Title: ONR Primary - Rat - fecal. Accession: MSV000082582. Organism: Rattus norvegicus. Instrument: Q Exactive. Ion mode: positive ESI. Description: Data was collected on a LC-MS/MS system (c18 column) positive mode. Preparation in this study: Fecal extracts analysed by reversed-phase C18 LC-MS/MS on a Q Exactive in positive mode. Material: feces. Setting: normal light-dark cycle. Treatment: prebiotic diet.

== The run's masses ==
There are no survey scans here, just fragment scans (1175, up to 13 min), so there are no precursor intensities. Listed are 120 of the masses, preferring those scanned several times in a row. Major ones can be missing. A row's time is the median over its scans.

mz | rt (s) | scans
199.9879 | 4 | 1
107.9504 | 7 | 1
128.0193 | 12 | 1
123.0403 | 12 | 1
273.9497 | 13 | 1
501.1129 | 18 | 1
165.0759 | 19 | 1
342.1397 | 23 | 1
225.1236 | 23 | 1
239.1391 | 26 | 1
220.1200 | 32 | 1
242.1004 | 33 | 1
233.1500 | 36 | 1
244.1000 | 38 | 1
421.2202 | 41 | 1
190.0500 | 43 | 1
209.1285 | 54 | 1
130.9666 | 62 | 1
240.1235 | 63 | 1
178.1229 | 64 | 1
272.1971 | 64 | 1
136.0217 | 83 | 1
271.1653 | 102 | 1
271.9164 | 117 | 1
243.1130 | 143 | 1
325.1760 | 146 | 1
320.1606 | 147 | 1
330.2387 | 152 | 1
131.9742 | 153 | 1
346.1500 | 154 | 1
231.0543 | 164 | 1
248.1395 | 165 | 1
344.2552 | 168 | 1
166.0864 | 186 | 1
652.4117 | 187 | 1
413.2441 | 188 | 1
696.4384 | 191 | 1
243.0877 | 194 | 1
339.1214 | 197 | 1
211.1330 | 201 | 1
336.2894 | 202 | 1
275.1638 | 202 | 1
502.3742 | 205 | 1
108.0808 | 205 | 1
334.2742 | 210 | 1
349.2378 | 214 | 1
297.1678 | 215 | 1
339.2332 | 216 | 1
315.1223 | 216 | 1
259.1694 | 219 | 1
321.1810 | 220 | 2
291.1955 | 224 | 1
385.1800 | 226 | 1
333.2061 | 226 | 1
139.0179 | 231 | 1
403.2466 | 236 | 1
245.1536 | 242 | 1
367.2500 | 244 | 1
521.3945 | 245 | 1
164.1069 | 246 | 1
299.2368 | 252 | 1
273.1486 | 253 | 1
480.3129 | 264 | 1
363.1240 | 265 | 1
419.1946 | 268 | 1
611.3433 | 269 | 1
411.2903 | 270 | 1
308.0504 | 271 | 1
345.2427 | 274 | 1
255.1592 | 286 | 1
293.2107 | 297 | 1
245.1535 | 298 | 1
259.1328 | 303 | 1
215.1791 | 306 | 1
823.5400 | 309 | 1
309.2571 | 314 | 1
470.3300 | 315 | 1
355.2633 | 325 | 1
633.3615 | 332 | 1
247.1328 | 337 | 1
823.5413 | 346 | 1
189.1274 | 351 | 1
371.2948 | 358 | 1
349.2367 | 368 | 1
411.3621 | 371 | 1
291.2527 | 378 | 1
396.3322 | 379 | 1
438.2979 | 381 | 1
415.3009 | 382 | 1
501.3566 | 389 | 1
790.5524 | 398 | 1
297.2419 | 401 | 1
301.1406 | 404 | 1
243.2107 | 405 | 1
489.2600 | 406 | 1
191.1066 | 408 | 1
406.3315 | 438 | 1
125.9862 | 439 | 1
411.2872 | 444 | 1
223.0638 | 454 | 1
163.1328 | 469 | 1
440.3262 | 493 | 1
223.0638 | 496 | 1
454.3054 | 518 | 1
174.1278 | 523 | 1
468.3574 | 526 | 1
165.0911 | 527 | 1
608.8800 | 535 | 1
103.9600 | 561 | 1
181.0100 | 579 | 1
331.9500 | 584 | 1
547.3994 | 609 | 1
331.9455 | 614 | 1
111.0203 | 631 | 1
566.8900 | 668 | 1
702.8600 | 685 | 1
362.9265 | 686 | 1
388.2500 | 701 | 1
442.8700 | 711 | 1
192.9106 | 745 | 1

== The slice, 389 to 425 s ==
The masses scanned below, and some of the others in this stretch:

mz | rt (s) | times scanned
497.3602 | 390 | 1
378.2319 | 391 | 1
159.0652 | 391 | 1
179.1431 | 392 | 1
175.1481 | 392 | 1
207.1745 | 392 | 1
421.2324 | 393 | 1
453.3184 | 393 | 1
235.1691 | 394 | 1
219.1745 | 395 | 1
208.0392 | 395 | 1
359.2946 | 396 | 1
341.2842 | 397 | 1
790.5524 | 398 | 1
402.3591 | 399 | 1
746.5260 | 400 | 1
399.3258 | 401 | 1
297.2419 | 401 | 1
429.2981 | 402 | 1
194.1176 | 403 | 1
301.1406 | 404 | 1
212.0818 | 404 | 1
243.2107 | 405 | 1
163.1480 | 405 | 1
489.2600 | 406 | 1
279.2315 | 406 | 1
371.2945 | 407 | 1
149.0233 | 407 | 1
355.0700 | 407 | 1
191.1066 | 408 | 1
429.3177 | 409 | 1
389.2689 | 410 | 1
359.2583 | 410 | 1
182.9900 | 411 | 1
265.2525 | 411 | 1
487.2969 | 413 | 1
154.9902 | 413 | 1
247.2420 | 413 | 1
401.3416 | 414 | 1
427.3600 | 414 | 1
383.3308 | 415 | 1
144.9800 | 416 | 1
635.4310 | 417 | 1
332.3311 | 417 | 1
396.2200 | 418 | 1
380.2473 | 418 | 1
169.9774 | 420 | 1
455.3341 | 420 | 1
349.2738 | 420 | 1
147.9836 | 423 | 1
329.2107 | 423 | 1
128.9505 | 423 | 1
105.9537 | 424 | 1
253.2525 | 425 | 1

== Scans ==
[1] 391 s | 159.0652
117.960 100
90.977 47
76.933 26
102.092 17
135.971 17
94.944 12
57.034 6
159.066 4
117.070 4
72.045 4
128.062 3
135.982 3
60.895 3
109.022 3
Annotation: Likely inorganic or metal-containing ion. Estimated probability 0.80.

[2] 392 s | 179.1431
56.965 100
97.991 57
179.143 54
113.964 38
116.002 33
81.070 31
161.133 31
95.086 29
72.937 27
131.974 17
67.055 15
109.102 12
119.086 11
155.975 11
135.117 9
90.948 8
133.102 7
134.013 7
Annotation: Ion formula probably C12H19O+. Much of the strong signal is not assigned to this ion.

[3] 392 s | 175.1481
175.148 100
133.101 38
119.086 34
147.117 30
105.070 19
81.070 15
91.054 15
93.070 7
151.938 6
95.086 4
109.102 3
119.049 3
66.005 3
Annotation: Ion formula C13H19+; adduct and structure open. Estimated probability 1.00.
Assigned peaks: 81.070 = C6H9+ loss of C7H10 | 91.054 = C7H7+ loss of C6H12 | 93.070 = C7H9+ loss of C6H10 | 95.086 = C7H11+ loss of C6H8 | 105.070 = C8H9+ loss of C5H10 | 109.102 = C8H13+ loss of C5H6 | 119.086 = C9H11+ loss of C4H8 | 133.101 = C10H13+ loss of C3H6 | 147.117 = C11H15+ loss of C2H4 | 175.148 = C13H19+ (precursor)

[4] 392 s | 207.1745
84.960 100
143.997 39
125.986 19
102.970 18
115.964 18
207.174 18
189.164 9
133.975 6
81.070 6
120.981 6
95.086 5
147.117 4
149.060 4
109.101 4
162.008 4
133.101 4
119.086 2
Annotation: Ion formula C14H23O+; adduct and structure open. Much of the strong signal is not assigned to this ion.

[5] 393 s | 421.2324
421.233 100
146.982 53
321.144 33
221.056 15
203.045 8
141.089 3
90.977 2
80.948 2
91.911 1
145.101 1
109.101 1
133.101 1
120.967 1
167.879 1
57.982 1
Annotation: Likely formula C18H39O7P ([M+Na]+, ion C18H39NaO7P+). Estimated probability 1.00. Class: Organic phosphoric acids and derivatives.
Structure candidates for C18H39O7P [M+Na]+, most likely first: Tri(butoxyethyl)phosphate, CCCCOCCOP(=O)(OCCOCCCC)OCCOCCCC 0.17 | not listed 0.83
Assigned peaks: 141.089 = C6H14NaO2+ | 146.982 = C2H5NaO4P+ | 203.045 = C6H13NaO4P+ | 221.056 = C6H15NaO5P+ | 321.144 = C12H27NaO6P+ loss of C6H12O | 421.233 = C18H39NaO7P+ (precursor)

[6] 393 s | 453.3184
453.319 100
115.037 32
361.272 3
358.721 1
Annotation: Likely formula C24H46O6 ([M+Na]+, ion C24H46NaO6+). Estimated probability 0.71.
Assigned peaks: 115.037 = C3H8NaO3+ | 361.272 = C21H38NaO3+ loss of C3H8O3 | 453.319 = C24H46NaO6+ (precursor)

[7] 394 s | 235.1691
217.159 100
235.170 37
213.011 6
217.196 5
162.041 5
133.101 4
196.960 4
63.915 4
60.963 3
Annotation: Likely formula C15H22O2 ([M+H]+, ion C15H23O2+). Estimated probability 0.72.
Structure candidates for C15H22O2 [M+H]+, most likely first: CC12CCC(=O)C1C1CCC3(CCCC3C2)O1 0.09 | C=CC12CCC(C1)C(C)(C)C(=O)C21CCCO1 0.04 | not listed 0.87
Assigned peaks: 133.101 = C10H13+ loss of C5H10O2 | 217.159 = C15H21O+ loss of H2O | 235.170 = C15H23O2+ (precursor)

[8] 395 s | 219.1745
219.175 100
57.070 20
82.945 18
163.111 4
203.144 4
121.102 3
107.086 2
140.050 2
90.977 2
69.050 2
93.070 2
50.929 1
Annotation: Likely formula C15H22O ([M+H]+, ion C15H23O+). Estimated probability 0.92.
Structure candidates, most likely first: 3,5-Di-tert-butylbenzaldehyde, CC(C)(C)c1cc(C=O)cc(C(C)(C)C)c1 as [M+H]+ 0.37 | 3,5-Di-tert-butyl-4-hydroxybenzyl alcohol, CC(C)(C)c1cc(CO)cc(C(C)(C)C)c1O as [M+H-H2O]+ 0.05 | not listed 0.58
Assigned peaks: 57.070 = C4H9+ loss of C11H14O | 93.070 = C7H9+ loss of C8H14O | 107.086 = C8H11+ loss of C7H12O | 121.102 = C9H13+ loss of C6H10O | 163.111 = C11H15O+ loss of C4H8 | 203.144 = C14H19O+ loss of CH4 | 219.175 = C15H23O+ (precursor)

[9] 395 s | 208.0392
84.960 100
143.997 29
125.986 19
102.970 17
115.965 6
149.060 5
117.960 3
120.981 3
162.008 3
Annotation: Likely calcium adduct ion: CaC7H10N3O2+. Estimated probability 0.80.

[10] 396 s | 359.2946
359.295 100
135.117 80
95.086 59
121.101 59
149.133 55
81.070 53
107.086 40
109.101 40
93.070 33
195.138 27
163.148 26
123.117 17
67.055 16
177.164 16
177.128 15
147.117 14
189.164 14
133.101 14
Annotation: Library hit: Lithocholic acid; C24H40O3; [M+H-H2O]+; CC(CCC(=O)O)C1CCC2C3CCC4CC(O)CCC4(C)C3CCC12C. Compound class: Steroids and steroid derivatives.
Assigned peaks: 67.055 = C5H7+ | 81.070 = C6H9+ | 93.070 = C7H9+ | 95.086 = C7H11+ | 107.086 = C8H11+ | 109.101 = C8H13+ | 121.101 = C9H13+ | 123.117 = C9H15+ | 133.101 = C10H13+ | 135.117 = C10H15+ | 147.117 = C11H15+ | 149.133 = C11H17+ | 163.148 = C12H19+ loss of C12H20O2 | 177.128 = C12H17O+ loss of C12H22O | 177.164 = C13H21+ loss of C11H18O2 | 189.164 = C14H21+ loss of C10H18O2 | 195.138 = C12H19O2+ loss of C12H20 | 359.295 = C24H39O2+ (precursor)

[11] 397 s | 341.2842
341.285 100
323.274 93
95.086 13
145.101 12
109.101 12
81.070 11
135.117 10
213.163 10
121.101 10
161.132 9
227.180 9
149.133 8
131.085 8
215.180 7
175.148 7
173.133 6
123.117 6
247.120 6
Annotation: Ion formula C24H37O+; adduct and structure open. Estimated probability 1.00. Class: Steroids and steroid derivatives.
Assigned peaks: 81.070 = C6H9+ | 95.086 = C7H11+ | 109.101 = C8H13+ | 121.101 = C9H13+ | 123.117 = C9H15+ | 131.085 = C10H11+ | 135.117 = C10H15+ | 145.101 = C11H13+ loss of C13H24O | 149.133 = C11H17+ loss of C13H20O | 161.132 = C12H17+ loss of C12H20O | 173.133 = C13H17+ loss of C11H20O | 175.148 = C13H19+ loss of C11H18O | 213.163 = C16H21+ loss of C8H16O | 215.180 = C16H23+ loss of C8H14O | 227.180 = C17H23+ loss of C7H14O | 323.274 = C24H35+ loss of H2O | 341.285 = C24H37O+ (precursor)

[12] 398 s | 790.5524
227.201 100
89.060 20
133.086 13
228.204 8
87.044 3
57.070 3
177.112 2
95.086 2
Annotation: [M+NH4]+ of C38H76O15; probably CCCCCCCCCCCC(=O)OCCOCCOCCOCCOCCOCCOCCOCCOCCOCCOCCOCCOCCO or a near isomer. Estimated probability 0.73. Class: Fatty Acyls.
Assigned peaks: 89.060 = C4H9O2+ | 133.086 = C6H13O3+ | 227.201 = C14H27O2+

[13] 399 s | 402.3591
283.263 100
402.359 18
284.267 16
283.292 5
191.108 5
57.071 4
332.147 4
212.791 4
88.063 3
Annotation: Ion formula probably C23H48NO4+. Estimated probability 0.76.
Assigned peaks: 283.263 = C18H35O2+ loss of C5H13NO2 | 402.359 = C23H48NO4+ (precursor)

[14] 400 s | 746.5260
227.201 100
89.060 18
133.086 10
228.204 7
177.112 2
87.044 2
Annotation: [M+NH4]+ of C36H72O14; probably CCCCCCCCCCCC(=O)OCCOCCOCCOCCOCCOCCOCCOCCOCCOCCOCCOCCO or a near isomer. Estimated probability 0.71. Class: Fatty Acyls.
Assigned peaks: 89.060 = C4H9O2+ | 133.086 = C6H13O3+ | 227.201 = C14H27O2+

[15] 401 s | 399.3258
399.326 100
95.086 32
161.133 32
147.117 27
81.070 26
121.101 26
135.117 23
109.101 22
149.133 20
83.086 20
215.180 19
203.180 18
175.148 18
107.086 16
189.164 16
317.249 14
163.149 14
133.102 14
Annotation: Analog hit: ChenoDeoxyCholic acid | CC(CCC(=O)O)C1CCC2C3C(O)CC4CC(O)CCC4(C)C3CCC12C | [M+H-2H2O]+ | delta +42.0470 | +C3H6. (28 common, 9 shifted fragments) Ion formula C27H43O2+. The link is tentative.
Assigned peaks: 81.070 = C6H9+ | 83.086 = C6H11+ | 95.086 = C7H11+ | 107.086 = C8H11+ | 109.101 = C8H13+ | 121.101 = C9H13+ | 133.102 = C10H13+ | 135.117 = C10H15+ | 147.117 = C11H15+ | 149.133 = C11H17+ | 161.133 = C12H17+ | 163.149 = C12H19+ | 175.148 = C13H19+ | 189.164 = C14H21+ | 203.180 = C15H23+ loss of C12H20O2 | 215.180 = C16H23+ loss of C11H20O2 | 317.249 = C21H33O2+ loss of C6H10 | 399.326 = C27H43O2+ (precursor)

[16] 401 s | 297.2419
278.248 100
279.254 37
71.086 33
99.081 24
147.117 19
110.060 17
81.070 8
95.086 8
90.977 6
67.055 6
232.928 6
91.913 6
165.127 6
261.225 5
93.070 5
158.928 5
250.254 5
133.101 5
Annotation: Ion formula probably C18H33O3+. Much of the strong signal is not assigned to this ion.

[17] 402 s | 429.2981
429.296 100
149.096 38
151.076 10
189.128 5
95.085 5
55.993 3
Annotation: By mass alone: 149.096 C10H13O+, 95.085 C7H11+. Tentative formulas, best first: C27H41O4+ 0.31. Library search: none.

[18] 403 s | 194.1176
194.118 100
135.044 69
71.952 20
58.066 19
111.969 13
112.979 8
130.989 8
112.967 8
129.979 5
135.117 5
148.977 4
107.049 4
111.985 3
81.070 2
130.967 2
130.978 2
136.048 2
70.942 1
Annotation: Likely formula C11H16NO2 ([M]+, ion C11H16NO2+). Estimated probability 0.80.
Structure candidates for C11H16NO2 [M]+, most likely first: (4-carboxyphenyl)methyl-trimethylazanium, C[N+](C)(C)Cc1ccc(C(=O)O)cc1 0.48 | (3-carboxyphenyl)methyl-trimethylazanium, C[N+](C)(C)Cc1cccc(C(=O)O)c1 0.03 | not listed 0.49
Assigned peaks: 58.066 = C3H8N+ loss of C8H8O2 | 107.049 = C7H7O+ loss of C4H9NO | 135.044 = C8H7O2+ loss of C3H9N | 135.117 = C10H15+ loss of CHNO2 | 194.118 = C11H16NO2+ (precursor)

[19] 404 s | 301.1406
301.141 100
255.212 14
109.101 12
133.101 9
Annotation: Ion formula probably C16H22NaO4+. This scan alone may not settle the call. Estimated probability 0.69.
Assigned peaks: 109.101 = C8H13+ loss of C8H9NaO4 | 133.101 = C10H13+ loss of C6H9NaO4 | 301.141 = C16H22NaO4+ (precursor)

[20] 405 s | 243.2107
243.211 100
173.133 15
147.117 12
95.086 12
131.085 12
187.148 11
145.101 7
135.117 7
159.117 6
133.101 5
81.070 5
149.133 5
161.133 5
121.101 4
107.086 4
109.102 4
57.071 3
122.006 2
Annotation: Ion formula C18H27+; adduct and structure open. Estimated probability 0.99.
Assigned peaks: 57.071 = C4H9+ loss of C14H18 | 81.070 = C6H9+ loss of C12H18 | 95.086 = C7H11+ loss of C11H16 | 107.086 = C8H11+ loss of C10H16 | 109.102 = C8H13+ loss of C10H14 | 121.101 = C9H13+ loss of C9H14 | 131.085 = C10H11+ loss of C8H16 | 133.101 = C10H13+ loss of C8H14 | 135.117 = C10H15+ loss of C8H12 | 145.101 = C11H13+ loss of C7H14 | 147.117 = C11H15+ loss of C7H12 | 149.133 = C11H17+ loss of C7H10 | 159.117 = C12H15+ loss of C6H12 | 161.133 = C12H17+ loss of C6H10 | 173.133 = C13H17+ loss of C5H10 | 187.148 = C14H19+ loss of C4H8 | 243.211 = C18H27+ (precursor)

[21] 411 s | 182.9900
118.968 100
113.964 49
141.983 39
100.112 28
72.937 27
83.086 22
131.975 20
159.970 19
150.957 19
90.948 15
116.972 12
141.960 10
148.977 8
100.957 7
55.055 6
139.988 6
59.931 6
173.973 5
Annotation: Likely inorganic or metal-containing ion. Estimated probability 0.80.

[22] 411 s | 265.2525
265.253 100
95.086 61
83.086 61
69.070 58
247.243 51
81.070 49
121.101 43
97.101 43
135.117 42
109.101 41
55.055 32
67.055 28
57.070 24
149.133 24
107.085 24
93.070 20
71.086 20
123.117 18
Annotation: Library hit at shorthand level: FA 18:1 | C18H34O2 | [M+H-H2O]+. (fatty acid).
Assigned peaks: 55.055 = C4H7+ | 57.070 = C4H9+ | 67.055 = C5H7+ loss of C13H26O | 69.070 = C5H9+ loss of C13H24O | 71.086 = C5H11+ loss of C13H22O | 81.070 = C6H9+ loss of C12H24O | 83.086 = C6H11+ loss of C12H22O | 93.070 = C7H9+ loss of C11H24O | 95.086 = C7H11+ loss of C11H22O | 97.101 = C7H13+ loss of C11H20O | 107.085 = C8H11+ loss of C10H22O | 109.101 = C8H13+ loss of C10H20O | 121.101 = C9H13+ loss of C9H20O | 123.117 = C9H15+ loss of C9H18O | 135.117 = C10H15+ loss of C8H18O | 149.133 = C11H17+ loss of C7H16O | 247.243 = C18H31+ loss of H2O | 265.253 = C18H33O+ (precursor)

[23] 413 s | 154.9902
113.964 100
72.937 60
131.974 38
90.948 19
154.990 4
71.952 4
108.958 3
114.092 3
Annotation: Likely inorganic or metal-containing ion. Estimated probability 0.80.

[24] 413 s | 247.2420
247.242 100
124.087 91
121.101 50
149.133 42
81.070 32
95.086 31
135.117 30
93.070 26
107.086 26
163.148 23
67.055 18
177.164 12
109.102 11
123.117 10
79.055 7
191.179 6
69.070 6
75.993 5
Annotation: Appears at about the same time as scan 22, and the two masses fit one molecule, C18H34O2, as [M+H-H2O]+ there and [M+H-2H2O]+ here. So this ion is probably C18H31+.
Structure candidates, most likely first: octadeca-7,9,12-trien-6-ol, CCCCCC=CCC=CC=CC(O)CCCCC as [M+H-H2O]+ 0.16 | octadeca-9,12,15-trien-8-ol, CCC=CCC=CCC=CC(O)CCCCCCC as [M+H-H2O]+ 0.08 | octadeca-3,6,9,12-tetraene, CCC=CCC=CCC=CCC=CCCCCC as [M+H]+ 0.06 | not listed 0.70
Assigned peaks: 67.055 = C5H7+ loss of C13H24 | 69.070 = C5H9+ loss of C13H22 | 79.055 = C6H7+ loss of C12H24 | 81.070 = C6H9+ loss of C12H22 | 93.070 = C7H9+ loss of C11H22 | 95.086 = C7H11+ loss of C11H20 | 107.086 = C8H11+ loss of C10H20 | 109.102 = C8H13+ loss of C10H18 | 121.101 = C9H13+ loss of C9H18 | 123.117 = C9H15+ loss of C9H16 | 135.117 = C10H15+ loss of C8H16 | 149.133 = C11H17+ loss of C7H14 | 163.148 = C12H19+ loss of C6H12 | 177.164 = C13H21+ loss of C5H10 | 191.179 = C14H23+ loss of C4H8 | 247.242 = C18H31+ (precursor)

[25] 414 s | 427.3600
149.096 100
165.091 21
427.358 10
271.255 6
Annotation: Ion formula probably C25H48NO4+. The selected precursor is its M+1 isotope peak. Estimated probability 0.67.

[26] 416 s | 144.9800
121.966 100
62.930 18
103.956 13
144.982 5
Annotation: Likely inorganic or metal-containing ion. This scan alone may not settle the call. Estimated probability 0.78.

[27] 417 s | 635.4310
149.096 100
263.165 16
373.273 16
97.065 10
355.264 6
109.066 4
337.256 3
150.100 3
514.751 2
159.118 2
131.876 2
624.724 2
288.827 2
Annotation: By mass alone: 149.096 C10H13O+, 97.065 C6H9O+. No formula scored well. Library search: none.

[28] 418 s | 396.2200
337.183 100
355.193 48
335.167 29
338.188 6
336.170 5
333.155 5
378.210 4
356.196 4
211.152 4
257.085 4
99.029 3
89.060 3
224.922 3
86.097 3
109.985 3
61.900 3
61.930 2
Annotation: Tentative formulas, best first: C21H34NO4S+ 0.77. If right, neutral C21H33NO4S, [M+H]+. Assuming C21H34NO4S+: fragment formulas: 378.210 C21H32NO3S+, 355.193 C19H31O4S+, 337.183 C19H29O3S+, 335.167 C19H27O3S+. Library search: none.

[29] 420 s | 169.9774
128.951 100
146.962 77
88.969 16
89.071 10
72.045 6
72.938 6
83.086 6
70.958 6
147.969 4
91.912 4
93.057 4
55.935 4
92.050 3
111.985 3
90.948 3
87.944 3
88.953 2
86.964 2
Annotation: Likely inorganic or metal-containing ion. Estimated probability 0.80.

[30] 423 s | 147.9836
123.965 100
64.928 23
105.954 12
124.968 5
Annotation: Likely inorganic or metal-containing ion. Estimated probability 0.80.

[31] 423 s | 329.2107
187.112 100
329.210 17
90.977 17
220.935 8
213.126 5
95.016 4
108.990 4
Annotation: Likely formula C21H28O3 ([M+H]+, ion C21H29O3+). Estimated probability 0.89. Class: Prenol lipids. This scan alone may not settle the call.
Structure candidates for C21H28O3 [M+H]+, most likely first: methyl 7-oxodehydroabietate, COC(=O)C1(C)CCCC2(C)c3ccc(C(C)C)cc3C(=O)CC12 0.44 | COC(=O)C1(C)CCCC2(C)c3cc(O)c(C(C)C)cc3C=CC12 0.09 | C=C(C)c1cc(O)cc2c1CCC1C(C)(C(=O)OC)CCCC21C 0.08 | not listed 0.39
Assigned peaks: 187.112 = C13H15O+ loss of C8H14O2 | 329.210 = C21H29O3+ (precursor)

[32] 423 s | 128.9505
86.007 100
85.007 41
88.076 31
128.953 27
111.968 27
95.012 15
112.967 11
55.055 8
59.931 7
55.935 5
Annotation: Likely inorganic or metal-containing ion. This scan alone may not settle the call. Estimated probability 0.75.

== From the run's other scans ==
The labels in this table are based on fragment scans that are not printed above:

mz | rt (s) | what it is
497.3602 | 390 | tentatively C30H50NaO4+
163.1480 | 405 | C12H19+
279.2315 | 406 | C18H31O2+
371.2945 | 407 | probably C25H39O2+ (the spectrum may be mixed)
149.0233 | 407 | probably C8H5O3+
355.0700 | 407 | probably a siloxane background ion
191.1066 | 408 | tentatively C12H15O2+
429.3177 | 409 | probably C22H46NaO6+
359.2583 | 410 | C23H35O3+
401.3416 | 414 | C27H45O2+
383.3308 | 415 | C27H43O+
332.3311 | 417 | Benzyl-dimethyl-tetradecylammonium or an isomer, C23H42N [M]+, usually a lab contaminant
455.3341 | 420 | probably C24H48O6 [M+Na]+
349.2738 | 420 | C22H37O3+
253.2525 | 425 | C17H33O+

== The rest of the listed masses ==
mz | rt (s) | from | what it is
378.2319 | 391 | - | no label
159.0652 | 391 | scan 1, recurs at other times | probably an inorganic or metal-containing ion (perhaps background, or a peak's tail)
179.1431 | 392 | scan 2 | tentatively C12H19O+ (the spectrum may be mixed)
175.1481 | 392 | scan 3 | C13H19+
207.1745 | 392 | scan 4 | probably C14H23O+ (the spectrum may be mixed)
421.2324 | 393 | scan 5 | probably C18H39O7P [M+Na]+
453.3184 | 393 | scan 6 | probably C24H46O6 [M+Na]+
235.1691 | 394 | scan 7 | probably C15H22O2 [M+H]+
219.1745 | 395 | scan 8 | probably C15H22O [M+H]+
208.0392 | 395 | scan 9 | probably a calcium adduct ion
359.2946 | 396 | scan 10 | putatively Lithocholic acid, C24H40O3 [M+H-H2O]+
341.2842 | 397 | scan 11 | C24H37O+
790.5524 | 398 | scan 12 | likely CCCCCCCCCCCC(=O)OCCOCCOCCOCCOCCOCCOCCOCCOCCOCCOCCOCCOCCO or an isomer, C38H76O15 [M+NH4]+, usually a lab contaminant
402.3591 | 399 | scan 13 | tentatively C23H48NO4+
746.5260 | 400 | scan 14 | likely CCCCCCCCCCCC(=O)OCCOCCOCCOCCOCCOCCOCCOCCOCCOCCOCCOCCO or an isomer, C36H72O14 [M+NH4]+, usually a lab contaminant
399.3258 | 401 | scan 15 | C27H43O2+
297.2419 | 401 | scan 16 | tentatively C18H33O3+ (the spectrum may be mixed)
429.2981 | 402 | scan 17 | no label
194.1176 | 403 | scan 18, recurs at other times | probably C11H16NO2 [M]+ (perhaps background, or a peak's tail)
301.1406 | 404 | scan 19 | tentatively C16H22NaO4+
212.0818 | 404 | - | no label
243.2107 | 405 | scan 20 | C18H27+
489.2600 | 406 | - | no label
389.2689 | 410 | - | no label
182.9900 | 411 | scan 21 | probably an inorganic or metal-containing ion
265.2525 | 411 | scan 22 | putatively FA 18:1, C18H34O2 [M+H-H2O]+
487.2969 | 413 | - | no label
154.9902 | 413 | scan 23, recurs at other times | probably an inorganic or metal-containing ion (perhaps background, or a peak's tail)
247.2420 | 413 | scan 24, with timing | probably [M+H-2H2O]+ of the molecule that gives 265.2525 (putatively FA 18:1)
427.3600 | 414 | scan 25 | perhaps an isotope peak of C25H48NO4+
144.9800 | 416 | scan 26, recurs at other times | probably an inorganic or metal-containing ion (perhaps background, or a peak's tail)
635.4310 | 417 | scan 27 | no label
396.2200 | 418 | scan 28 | no label
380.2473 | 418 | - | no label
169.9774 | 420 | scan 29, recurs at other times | probably an inorganic or metal-containing ion (perhaps background, or a peak's tail)
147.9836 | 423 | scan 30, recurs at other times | probably an inorganic or metal-containing ion (perhaps background, or a peak's tail)
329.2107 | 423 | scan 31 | probably C21H28O3 [M+H]+
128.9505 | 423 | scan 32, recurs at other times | probably an inorganic or metal-containing ion (perhaps background, or a peak's tail)
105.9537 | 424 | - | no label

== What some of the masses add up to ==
- At 411 s, 2 masses probably come from one molecule, putatively FA 18:1 (C18H34O2): 265.2525 [M+H-H2O]+ and 247.2420 [M+H-2H2O]+.